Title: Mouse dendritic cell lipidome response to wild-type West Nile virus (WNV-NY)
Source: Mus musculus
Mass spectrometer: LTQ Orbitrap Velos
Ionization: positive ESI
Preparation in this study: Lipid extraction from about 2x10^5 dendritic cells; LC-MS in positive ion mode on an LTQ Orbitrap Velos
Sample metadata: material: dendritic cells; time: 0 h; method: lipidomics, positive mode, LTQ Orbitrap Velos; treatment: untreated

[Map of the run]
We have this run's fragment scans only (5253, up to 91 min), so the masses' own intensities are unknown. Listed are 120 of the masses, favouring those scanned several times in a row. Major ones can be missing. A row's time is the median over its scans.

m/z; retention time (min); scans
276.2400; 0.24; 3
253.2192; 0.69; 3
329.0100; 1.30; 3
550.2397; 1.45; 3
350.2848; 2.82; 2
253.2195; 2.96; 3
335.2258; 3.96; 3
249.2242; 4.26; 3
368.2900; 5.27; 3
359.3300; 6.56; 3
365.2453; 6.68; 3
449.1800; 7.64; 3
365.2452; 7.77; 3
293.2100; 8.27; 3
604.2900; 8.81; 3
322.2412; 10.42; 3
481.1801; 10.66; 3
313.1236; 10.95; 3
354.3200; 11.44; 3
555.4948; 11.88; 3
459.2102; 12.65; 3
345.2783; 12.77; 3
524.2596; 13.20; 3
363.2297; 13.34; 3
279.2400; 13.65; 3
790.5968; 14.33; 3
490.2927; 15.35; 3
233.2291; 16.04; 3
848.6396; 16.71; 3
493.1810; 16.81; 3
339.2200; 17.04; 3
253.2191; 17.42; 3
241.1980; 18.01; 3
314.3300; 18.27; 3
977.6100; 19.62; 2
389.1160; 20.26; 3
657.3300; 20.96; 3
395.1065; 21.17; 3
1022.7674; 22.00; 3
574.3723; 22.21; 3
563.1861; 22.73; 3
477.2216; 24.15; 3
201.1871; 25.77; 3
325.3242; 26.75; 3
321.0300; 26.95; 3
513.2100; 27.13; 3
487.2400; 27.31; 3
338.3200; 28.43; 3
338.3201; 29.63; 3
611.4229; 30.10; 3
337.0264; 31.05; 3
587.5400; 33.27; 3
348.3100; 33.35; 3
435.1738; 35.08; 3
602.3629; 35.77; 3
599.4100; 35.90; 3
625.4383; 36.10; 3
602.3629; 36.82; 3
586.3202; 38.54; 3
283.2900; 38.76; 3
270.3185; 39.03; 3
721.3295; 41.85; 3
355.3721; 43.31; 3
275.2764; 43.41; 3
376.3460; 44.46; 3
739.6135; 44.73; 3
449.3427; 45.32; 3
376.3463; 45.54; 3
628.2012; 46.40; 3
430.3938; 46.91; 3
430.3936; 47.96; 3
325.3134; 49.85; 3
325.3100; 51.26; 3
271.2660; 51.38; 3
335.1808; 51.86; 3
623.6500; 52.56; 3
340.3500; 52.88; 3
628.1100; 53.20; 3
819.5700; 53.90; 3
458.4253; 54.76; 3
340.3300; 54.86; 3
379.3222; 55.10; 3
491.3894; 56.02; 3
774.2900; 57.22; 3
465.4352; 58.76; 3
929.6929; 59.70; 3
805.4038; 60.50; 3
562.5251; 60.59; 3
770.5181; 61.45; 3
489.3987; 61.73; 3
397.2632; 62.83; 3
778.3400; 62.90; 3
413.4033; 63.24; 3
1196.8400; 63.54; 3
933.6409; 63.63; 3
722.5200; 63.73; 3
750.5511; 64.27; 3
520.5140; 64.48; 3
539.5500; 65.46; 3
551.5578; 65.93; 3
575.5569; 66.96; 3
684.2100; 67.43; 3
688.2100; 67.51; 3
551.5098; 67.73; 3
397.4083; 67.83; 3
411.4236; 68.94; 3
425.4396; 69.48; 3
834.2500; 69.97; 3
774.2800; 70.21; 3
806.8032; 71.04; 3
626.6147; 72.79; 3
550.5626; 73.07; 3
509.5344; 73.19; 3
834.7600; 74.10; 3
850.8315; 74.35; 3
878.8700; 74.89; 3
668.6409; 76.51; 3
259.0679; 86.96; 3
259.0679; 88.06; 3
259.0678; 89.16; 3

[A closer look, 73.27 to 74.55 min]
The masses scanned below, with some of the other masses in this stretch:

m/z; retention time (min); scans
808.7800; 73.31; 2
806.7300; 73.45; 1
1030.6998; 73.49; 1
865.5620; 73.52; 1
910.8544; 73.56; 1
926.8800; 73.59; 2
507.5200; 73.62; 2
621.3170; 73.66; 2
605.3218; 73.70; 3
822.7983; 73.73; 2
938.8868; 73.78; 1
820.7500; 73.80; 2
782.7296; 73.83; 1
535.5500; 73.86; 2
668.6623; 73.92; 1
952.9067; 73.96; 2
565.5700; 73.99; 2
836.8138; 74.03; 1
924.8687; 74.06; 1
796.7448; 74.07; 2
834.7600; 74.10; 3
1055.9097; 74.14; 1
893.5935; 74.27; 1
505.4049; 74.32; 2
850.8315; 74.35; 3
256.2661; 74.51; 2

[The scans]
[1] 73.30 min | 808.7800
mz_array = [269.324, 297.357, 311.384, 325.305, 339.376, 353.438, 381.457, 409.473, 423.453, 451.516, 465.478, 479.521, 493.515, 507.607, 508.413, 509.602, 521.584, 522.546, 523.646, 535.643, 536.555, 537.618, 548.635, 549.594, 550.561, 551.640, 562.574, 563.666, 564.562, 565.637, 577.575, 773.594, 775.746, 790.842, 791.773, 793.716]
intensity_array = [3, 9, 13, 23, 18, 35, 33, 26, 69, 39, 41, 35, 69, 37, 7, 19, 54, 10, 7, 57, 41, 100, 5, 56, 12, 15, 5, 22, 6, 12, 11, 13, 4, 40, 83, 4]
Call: Ion formula probably C51H102NO5+.

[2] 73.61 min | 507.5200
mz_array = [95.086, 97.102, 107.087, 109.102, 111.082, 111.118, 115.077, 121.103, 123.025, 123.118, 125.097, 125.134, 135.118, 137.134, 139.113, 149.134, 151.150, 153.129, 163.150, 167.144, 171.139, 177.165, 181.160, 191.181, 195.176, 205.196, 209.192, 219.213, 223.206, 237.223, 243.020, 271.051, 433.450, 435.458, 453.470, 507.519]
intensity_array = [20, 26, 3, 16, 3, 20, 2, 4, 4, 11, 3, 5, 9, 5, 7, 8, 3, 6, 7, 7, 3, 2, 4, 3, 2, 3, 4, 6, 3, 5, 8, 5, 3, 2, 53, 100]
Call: Ion formula probably C34H67O2+. (p = 0.52).
Peak formulas, by exact mass: m/z 507.519 C34H67O2+ (precursor); m/z 453.470 C30H61O2+ loss of C4H6; m/z 435.458 C30H59O+ loss of C4H8O; m/z 237.223 C16H29O+; m/z 223.206 C15H27O+; m/z 219.213 C16H27+; m/z 209.192 C14H25O+; m/z 205.196 C15H25+; m/z 195.176 C13H23O+; m/z 191.181 C14H23+; m/z 181.160 C12H21O+; m/z 177.165 C13H21+; m/z 171.139 C10H19O2+; m/z 167.144 C11H19O+; m/z 163.150 C12H19+; m/z 153.129 C10H17O+; m/z 151.150 C11H19+; m/z 149.134 C11H17+; m/z 139.113 C9H15O+; m/z 137.134 C10H17+; m/z 135.118 C10H15+; m/z 125.134 C9H17+; m/z 125.097 C8H13O+; m/z 123.118 C9H15+; m/z 121.103 C9H13+; m/z 115.077 C6H11O2+; m/z 111.118 C8H15+; m/z 111.082 C7H11O+; m/z 109.102 C8H13+; m/z 107.087 C8H11+; m/z 97.102 C7H13+; m/z 95.086 C7H11+

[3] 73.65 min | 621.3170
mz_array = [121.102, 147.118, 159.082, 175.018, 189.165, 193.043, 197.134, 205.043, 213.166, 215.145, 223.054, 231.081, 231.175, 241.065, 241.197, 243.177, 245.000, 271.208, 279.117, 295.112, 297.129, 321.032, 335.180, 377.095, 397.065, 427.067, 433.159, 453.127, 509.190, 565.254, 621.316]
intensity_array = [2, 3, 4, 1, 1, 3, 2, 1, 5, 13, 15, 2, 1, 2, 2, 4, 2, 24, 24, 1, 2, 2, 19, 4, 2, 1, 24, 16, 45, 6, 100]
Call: C33H51O7P2+; most likely C33H50O7P2 as [M+H]+. No structure assigned. (p = 0.96). Class: Benzene and substituted derivatives.
Peak formulas, by exact mass: m/z 621.316 C33H51O7P2+ (precursor); m/z 565.254 C29H43O7P2+ loss of C4H8; m/z 509.190 C25H35O7P2+; m/z 453.127 C21H27O7P2+; m/z 433.159 C19H31O7P2+; m/z 397.065 C17H19O7P2+; m/z 377.095 C15H23O7P2+; m/z 271.208 C19H27O+; m/z 245.000 C5H11O7P2+; m/z 243.177 C17H23O+; m/z 241.197 C18H25+; m/z 223.054 C11H12O3P+; m/z 215.145 C15H19O+; m/z 213.166 C16H21+; m/z 159.082 C11H11O+; m/z 147.118 C11H15+

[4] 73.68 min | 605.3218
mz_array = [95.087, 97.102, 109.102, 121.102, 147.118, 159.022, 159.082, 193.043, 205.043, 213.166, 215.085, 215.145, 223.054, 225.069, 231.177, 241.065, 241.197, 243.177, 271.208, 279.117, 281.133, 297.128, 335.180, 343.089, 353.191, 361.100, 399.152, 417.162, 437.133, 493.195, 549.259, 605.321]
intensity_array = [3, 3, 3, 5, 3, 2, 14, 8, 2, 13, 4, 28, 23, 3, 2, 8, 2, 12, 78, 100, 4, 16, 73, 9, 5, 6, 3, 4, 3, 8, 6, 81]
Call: [M+H]+ of C33H50O6P2: Bis (2,4-di-tert-butylphenyl) pentaerythritol diphosphite, CC(C)(C)c1ccc(OP2OCC3(CO2)COP(Oc2ccc(C(C)(C)C)cc2C(C)(C)C)OC3)c(C(C)(C)C)c1, or an isomer much like it. (p = 0.91). Class: Benzene and substituted derivatives.
Chance of each structure for C33H50O6P2 [M+H]+: Bis (2,4-di-tert-butylphenyl) pentaerythritol diphosphite, CC(C)(C)c1ccc(OP2OCC3(CO2)COP(Oc2ccc(C(C)(C)C)cc2C(C)(C)C)OC3)c(C(C)(C)C)c1, p=0.39; none of these, p=0.61
Peak formulas, by exact mass: m/z 605.321 C33H51O6P2+ (precursor); m/z 549.259 C29H43O6P2+ loss of C4H8; m/z 493.195 C25H35O6P2+; m/z 417.162 C19H31O6P2+; m/z 361.100 C15H23O6P2+; m/z 343.089 C15H21O5P2+; m/z 271.208 C19H27O+; m/z 243.177 C17H23O+; m/z 223.054 C11H12O3P+; m/z 215.145 C15H19O+; m/z 213.166 C16H21+; m/z 159.082 C11H11O+; m/z 121.102 C9H13+

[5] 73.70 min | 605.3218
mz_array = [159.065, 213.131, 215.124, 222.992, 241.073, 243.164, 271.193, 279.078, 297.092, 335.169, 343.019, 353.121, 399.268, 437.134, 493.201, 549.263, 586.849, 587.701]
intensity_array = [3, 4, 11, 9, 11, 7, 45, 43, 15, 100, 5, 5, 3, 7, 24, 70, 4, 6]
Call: Likely Bis (2,4-di-tert-butylphenyl) pentaerythritol diphosphite, CC(C)(C)c1ccc(OP2OCC3(CO2)COP(Oc2ccc(C(C)(C)C)cc2C(C)(C)C)OC3)c(C(C)(C)C)c1 (C33H50O6P2, [M+H]+). (p = 0.73). Class: Benzene and substituted derivatives. This scan alone may not settle the call.
Chance of each structure for C33H50O6P2 [M+H]+: Bis (2,4-di-tert-butylphenyl) pentaerythritol diphosphite, CC(C)(C)c1ccc(OP2OCC3(CO2)COP(Oc2ccc(C(C)(C)C)cc2C(C)(C)C)OC3)c(C(C)(C)C)c1, p=0.73; none of these, p=0.27
Peak formulas, by exact mass: m/z 549.263 C29H43O6P2+ loss of C4H8; m/z 437.134 C21H27O6P2+; m/z 335.169 C22H23O3+; m/z 213.131 C15H17O+

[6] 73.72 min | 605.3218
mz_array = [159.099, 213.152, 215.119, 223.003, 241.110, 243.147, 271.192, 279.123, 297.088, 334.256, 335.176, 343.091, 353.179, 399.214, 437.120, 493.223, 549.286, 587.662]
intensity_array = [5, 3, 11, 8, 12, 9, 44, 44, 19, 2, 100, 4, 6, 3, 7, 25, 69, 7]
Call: The ion is C33H51O6P2+. This scan alone may not settle the call.

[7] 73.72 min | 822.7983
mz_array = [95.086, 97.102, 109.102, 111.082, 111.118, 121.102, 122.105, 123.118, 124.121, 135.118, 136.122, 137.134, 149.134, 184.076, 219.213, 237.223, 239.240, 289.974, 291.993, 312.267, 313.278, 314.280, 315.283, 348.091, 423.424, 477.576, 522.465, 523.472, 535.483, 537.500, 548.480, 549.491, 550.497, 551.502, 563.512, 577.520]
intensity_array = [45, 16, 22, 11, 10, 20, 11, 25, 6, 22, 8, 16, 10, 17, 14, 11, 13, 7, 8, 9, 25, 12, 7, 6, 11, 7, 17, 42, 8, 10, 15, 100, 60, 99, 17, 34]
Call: Ion formula probably C52H104NO5+. (p = 0.75).
Peak formulas, by exact mass: m/z 423.424 C28H55O2+; m/z 313.278 C19H37O3+; m/z 239.240 C16H31O+; m/z 237.223 C16H29O+; m/z 219.213 C16H27+; m/z 149.134 C11H17+; m/z 137.134 C10H17+; m/z 135.118 C10H15+; m/z 123.118 C9H15+; m/z 121.102 C9H13+; m/z 111.118 C8H15+; m/z 111.082 C7H11O+; m/z 109.102 C8H13+; m/z 97.102 C7H13+; m/z 95.086 C7H11+

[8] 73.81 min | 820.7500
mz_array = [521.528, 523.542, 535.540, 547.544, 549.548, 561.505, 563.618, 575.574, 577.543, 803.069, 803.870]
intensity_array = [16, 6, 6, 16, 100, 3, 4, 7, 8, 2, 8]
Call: The ion is C51H98NO6+. This scan alone may not settle the call.

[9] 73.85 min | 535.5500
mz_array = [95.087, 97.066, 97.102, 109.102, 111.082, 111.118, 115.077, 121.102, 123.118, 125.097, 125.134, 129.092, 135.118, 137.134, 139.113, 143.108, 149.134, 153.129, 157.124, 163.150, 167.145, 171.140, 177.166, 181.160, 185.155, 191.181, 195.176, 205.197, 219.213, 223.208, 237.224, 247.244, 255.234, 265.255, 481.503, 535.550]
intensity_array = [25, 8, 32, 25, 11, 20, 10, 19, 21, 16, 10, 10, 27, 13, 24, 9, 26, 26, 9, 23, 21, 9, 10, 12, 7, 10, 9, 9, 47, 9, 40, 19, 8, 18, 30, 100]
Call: Ion formula probably C36H71O2+. (p = 0.63).
Chance of each structure for C36H70O2 [M+H]+: icosyl (Z)-hexadec-9-enoate, CCCCCCC=CCCCCCCCC(=O)OCCCCCCCCCCCCCCCCCCCC, p=0.25; Oleyl stearate, CCCCCCCCC=CCCCCCCCCOC(=O)CCCCCCCCCCCCCCCCC, p=0.04; 17-methylnonadecyl (Z)-hexadec-9-enoate, CCCCCCC=CCCCCCCCC(=O)OCCCCCCCCCCCCCCCCC(C)CC, p=0.03; none of these, p=0.68
Peak formulas, by exact mass: m/z 535.550 C36H71O2+ (precursor); m/z 481.503 C32H65O2+ loss of C4H6; m/z 265.255 C18H33O+; m/z 255.234 C16H31O2+; m/z 247.244 C18H31+; m/z 237.224 C16H29O+; m/z 223.208 C15H27O+; m/z 219.213 C16H27+; m/z 205.197 C15H25+; m/z 195.176 C13H23O+; m/z 191.181 C14H23+; m/z 185.155 C11H21O2+; m/z 181.160 C12H21O+; m/z 177.166 C13H21+; m/z 171.140 C10H19O2+; m/z 167.145 C11H19O+; m/z 163.150 C12H19+; m/z 157.124 C9H17O2+; m/z 153.129 C10H17O+; m/z 149.134 C11H17+; m/z 143.108 C8H15O2+; m/z 139.113 C9H15O+; m/z 137.134 C10H17+; m/z 135.118 C10H15+; m/z 129.092 C7H13O2+; m/z 125.134 C9H17+; m/z 125.097 C8H13O+; m/z 123.118 C9H15+; m/z 121.102 C9H13+; m/z 115.077 C6H11O2+; m/z 111.118 C8H15+; m/z 111.082 C7H11O+; m/z 109.102 C8H13+; m/z 97.102 C7H13+; m/z 97.066 C6H9O+; m/z 95.087 C7H11+

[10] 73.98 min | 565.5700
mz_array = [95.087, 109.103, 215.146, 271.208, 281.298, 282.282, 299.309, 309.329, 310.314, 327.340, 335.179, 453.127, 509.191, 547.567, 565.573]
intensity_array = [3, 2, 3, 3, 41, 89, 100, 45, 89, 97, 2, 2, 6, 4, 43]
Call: Likely N-[2-(hexadecanoylamino)ethyl]octadecanamide, CCCCCCCCCCCCCCCCCC(=O)NCCNC(=O)CCCCCCCCCCCCCCC or a close isomer (C36H72N2O2, [M+H]+). (p = 0.72).
Peak formulas, by exact mass: m/z 565.573 C36H73N2O2+ (precursor); m/z 327.340 C20H43N2O+; m/z 310.314 C20H40NO+; m/z 309.329 C20H41N2+; m/z 299.309 C18H39N2O+; m/z 282.282 C18H36NO+; m/z 281.298 C18H37N2+

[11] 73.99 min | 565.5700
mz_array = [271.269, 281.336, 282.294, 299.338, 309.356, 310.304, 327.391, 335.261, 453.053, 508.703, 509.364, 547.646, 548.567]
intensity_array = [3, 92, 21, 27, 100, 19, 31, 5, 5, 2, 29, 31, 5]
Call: The ion is C36H73N2O2+. This scan alone may not settle the call. Some main peaks are unassigned, so the spectrum may be mixed.

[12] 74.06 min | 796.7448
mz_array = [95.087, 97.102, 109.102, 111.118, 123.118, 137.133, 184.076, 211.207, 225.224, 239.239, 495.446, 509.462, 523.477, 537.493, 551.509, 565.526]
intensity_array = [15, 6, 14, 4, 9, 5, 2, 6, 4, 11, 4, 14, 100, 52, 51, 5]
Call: triacylglycerol; TG 46:0; C49H94O6; [M+NH4]+.
Peak formulas, by exact mass: m/z 565.526 C36H69O4+; m/z 551.509 C35H67O4+; m/z 537.493 C34H65O4+; m/z 523.477 C33H63O4+; m/z 509.462 C32H61O4+; m/z 239.239 C16H31O+; m/z 211.207 C14H27O+; m/z 137.133 C10H17+; m/z 123.118 C9H15+; m/z 111.118 C8H15+; m/z 109.102 C8H13+; m/z 97.102 C7H13+; m/z 95.087 C7H11+

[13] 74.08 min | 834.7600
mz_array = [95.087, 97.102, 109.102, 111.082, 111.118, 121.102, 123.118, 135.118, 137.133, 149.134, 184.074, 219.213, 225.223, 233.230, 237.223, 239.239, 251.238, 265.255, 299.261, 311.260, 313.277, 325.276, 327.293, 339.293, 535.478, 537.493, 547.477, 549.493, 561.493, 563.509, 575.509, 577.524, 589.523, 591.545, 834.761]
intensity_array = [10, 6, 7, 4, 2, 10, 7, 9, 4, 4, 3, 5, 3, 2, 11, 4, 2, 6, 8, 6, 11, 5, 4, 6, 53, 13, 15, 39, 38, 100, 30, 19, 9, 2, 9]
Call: Lipid: TG 49:2 (C52H96O6, [M+NH4]+).
Peak formulas, by exact mass: m/z 834.761 C52H100NO6+ (precursor); m/z 589.523 C38H69O4+; m/z 577.524 C37H69O4+; m/z 575.509 C37H67O4+; m/z 563.509 C36H67O4+; m/z 561.493 C36H65O4+; m/z 549.493 C35H65O4+; m/z 547.477 C35H63O4+; m/z 537.493 C34H65O4+; m/z 535.478 C34H63O4+; m/z 339.293 C21H39O3+; m/z 327.293 C20H39O3+; m/z 325.276 C20H37O3+; m/z 313.277 C19H37O3+; m/z 311.260 C19H35O3+; m/z 299.261 C18H35O3+; m/z 265.255 C18H33O+; m/z 239.239 C16H31O+; m/z 237.223 C16H29O+; m/z 219.213 C16H27+; m/z 135.118 C10H15+; m/z 123.118 C9H15+; m/z 121.102 C9H13+; m/z 111.082 C7H11O+; m/z 109.102 C8H13+; m/z 97.102 C7H13+; m/z 95.087 C7H11+

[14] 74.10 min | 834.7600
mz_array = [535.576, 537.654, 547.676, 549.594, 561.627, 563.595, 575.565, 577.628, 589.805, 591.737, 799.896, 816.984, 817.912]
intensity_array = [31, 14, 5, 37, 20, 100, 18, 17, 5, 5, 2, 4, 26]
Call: The ion is C52H100NO6+. This scan alone may not settle the call.

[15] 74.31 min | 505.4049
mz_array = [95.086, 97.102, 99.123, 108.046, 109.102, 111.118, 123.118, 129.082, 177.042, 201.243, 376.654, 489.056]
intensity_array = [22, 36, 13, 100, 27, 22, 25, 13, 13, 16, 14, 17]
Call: Small ions: 123.118 C9H15+, 111.118 C8H15+, 97.102 C7H13+.

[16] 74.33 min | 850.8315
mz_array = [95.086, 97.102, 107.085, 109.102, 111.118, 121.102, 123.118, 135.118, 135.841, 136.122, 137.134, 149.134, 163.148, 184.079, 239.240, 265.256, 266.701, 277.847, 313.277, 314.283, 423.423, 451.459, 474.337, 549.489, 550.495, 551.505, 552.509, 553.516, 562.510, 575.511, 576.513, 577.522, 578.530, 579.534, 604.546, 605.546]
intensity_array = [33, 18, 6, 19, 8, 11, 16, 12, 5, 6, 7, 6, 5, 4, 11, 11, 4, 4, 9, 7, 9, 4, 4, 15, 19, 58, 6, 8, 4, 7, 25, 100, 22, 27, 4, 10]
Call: Ion formula probably C54H108NO5+. This scan alone may not settle the call. (p = 0.73).
Peak formulas, by exact mass: m/z 551.505 C35H67O4+; m/z 451.459 C30H59O2+; m/z 423.423 C28H55O2+; m/z 313.277 C19H37O3+; m/z 265.256 C18H33O+; m/z 239.240 C16H31O+; m/z 149.134 C11H17+; m/z 137.134 C10H17+; m/z 135.118 C10H15+; m/z 123.118 C9H15+; m/z 121.102 C9H13+; m/z 111.118 C8H15+; m/z 109.102 C8H13+; m/z 107.085 C8H11+; m/z 97.102 C7H13+; m/z 95.086 C7H11+

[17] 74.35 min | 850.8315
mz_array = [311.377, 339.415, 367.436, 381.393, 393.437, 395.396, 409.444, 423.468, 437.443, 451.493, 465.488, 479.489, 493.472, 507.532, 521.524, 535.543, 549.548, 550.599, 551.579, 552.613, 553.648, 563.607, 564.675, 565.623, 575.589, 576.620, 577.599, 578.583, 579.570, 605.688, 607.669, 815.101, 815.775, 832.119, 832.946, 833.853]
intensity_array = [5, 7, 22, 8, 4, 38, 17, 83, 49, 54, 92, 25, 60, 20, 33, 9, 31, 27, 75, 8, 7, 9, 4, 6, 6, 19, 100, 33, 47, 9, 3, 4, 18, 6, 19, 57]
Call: Ion formula probably C54H108NO5+. This scan alone may not settle the call.

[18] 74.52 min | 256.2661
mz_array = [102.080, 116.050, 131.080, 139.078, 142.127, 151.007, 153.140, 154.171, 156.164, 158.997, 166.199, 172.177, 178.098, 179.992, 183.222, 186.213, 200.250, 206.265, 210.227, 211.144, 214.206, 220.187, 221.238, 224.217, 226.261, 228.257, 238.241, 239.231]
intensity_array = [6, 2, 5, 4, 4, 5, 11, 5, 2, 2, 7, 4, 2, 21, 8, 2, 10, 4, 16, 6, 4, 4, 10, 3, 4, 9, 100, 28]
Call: Ion formula probably C16H34NO+. This scan alone may not settle the call. Some main peaks are unassigned, so the spectrum may be mixed.

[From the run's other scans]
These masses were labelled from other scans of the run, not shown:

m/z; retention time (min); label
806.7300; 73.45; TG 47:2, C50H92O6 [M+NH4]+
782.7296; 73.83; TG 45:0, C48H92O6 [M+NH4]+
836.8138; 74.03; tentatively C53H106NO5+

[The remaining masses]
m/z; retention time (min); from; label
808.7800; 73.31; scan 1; tentatively C51H102NO5+
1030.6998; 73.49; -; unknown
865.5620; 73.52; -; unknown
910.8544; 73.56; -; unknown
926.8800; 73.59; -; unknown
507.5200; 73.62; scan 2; tentatively C34H67O2+
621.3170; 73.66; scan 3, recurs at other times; probably C33H50O7P2 [M+H]+ (perhaps background, or a peak's tail)
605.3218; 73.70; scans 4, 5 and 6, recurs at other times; Bis (2,4-di-tert-butylphenyl) pentaerythritol diphosphite or an isomer, C33H50O6P2 [M+H]+, usually a lab contaminant (perhaps background, or a peak's tail)
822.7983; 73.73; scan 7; tentatively C52H104NO5+
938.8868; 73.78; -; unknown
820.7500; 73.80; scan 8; probably C51H98NO6+
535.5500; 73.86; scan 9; tentatively C36H71O2+
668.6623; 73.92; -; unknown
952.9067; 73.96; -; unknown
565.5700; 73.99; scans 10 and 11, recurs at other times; likely N-[2-(hexadecanoylamino)ethyl]octadecanamide or an isomer, C36H72N2O2 [M+H]+, usually a lab contaminant (perhaps background, or a peak's tail)
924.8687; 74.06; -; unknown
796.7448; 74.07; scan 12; TG 46:0, C49H94O6 [M+NH4]+
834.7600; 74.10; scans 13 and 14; TG 49:2, C52H96O6 [M+NH4]+
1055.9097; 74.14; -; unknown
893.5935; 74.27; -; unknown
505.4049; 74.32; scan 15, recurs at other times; unknown (perhaps background, or a peak's tail)
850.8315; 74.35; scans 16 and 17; tentatively C54H108NO5+
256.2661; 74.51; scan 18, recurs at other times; tentatively C16H34NO+ (the spectrum may be mixed) (perhaps background, or a peak's tail)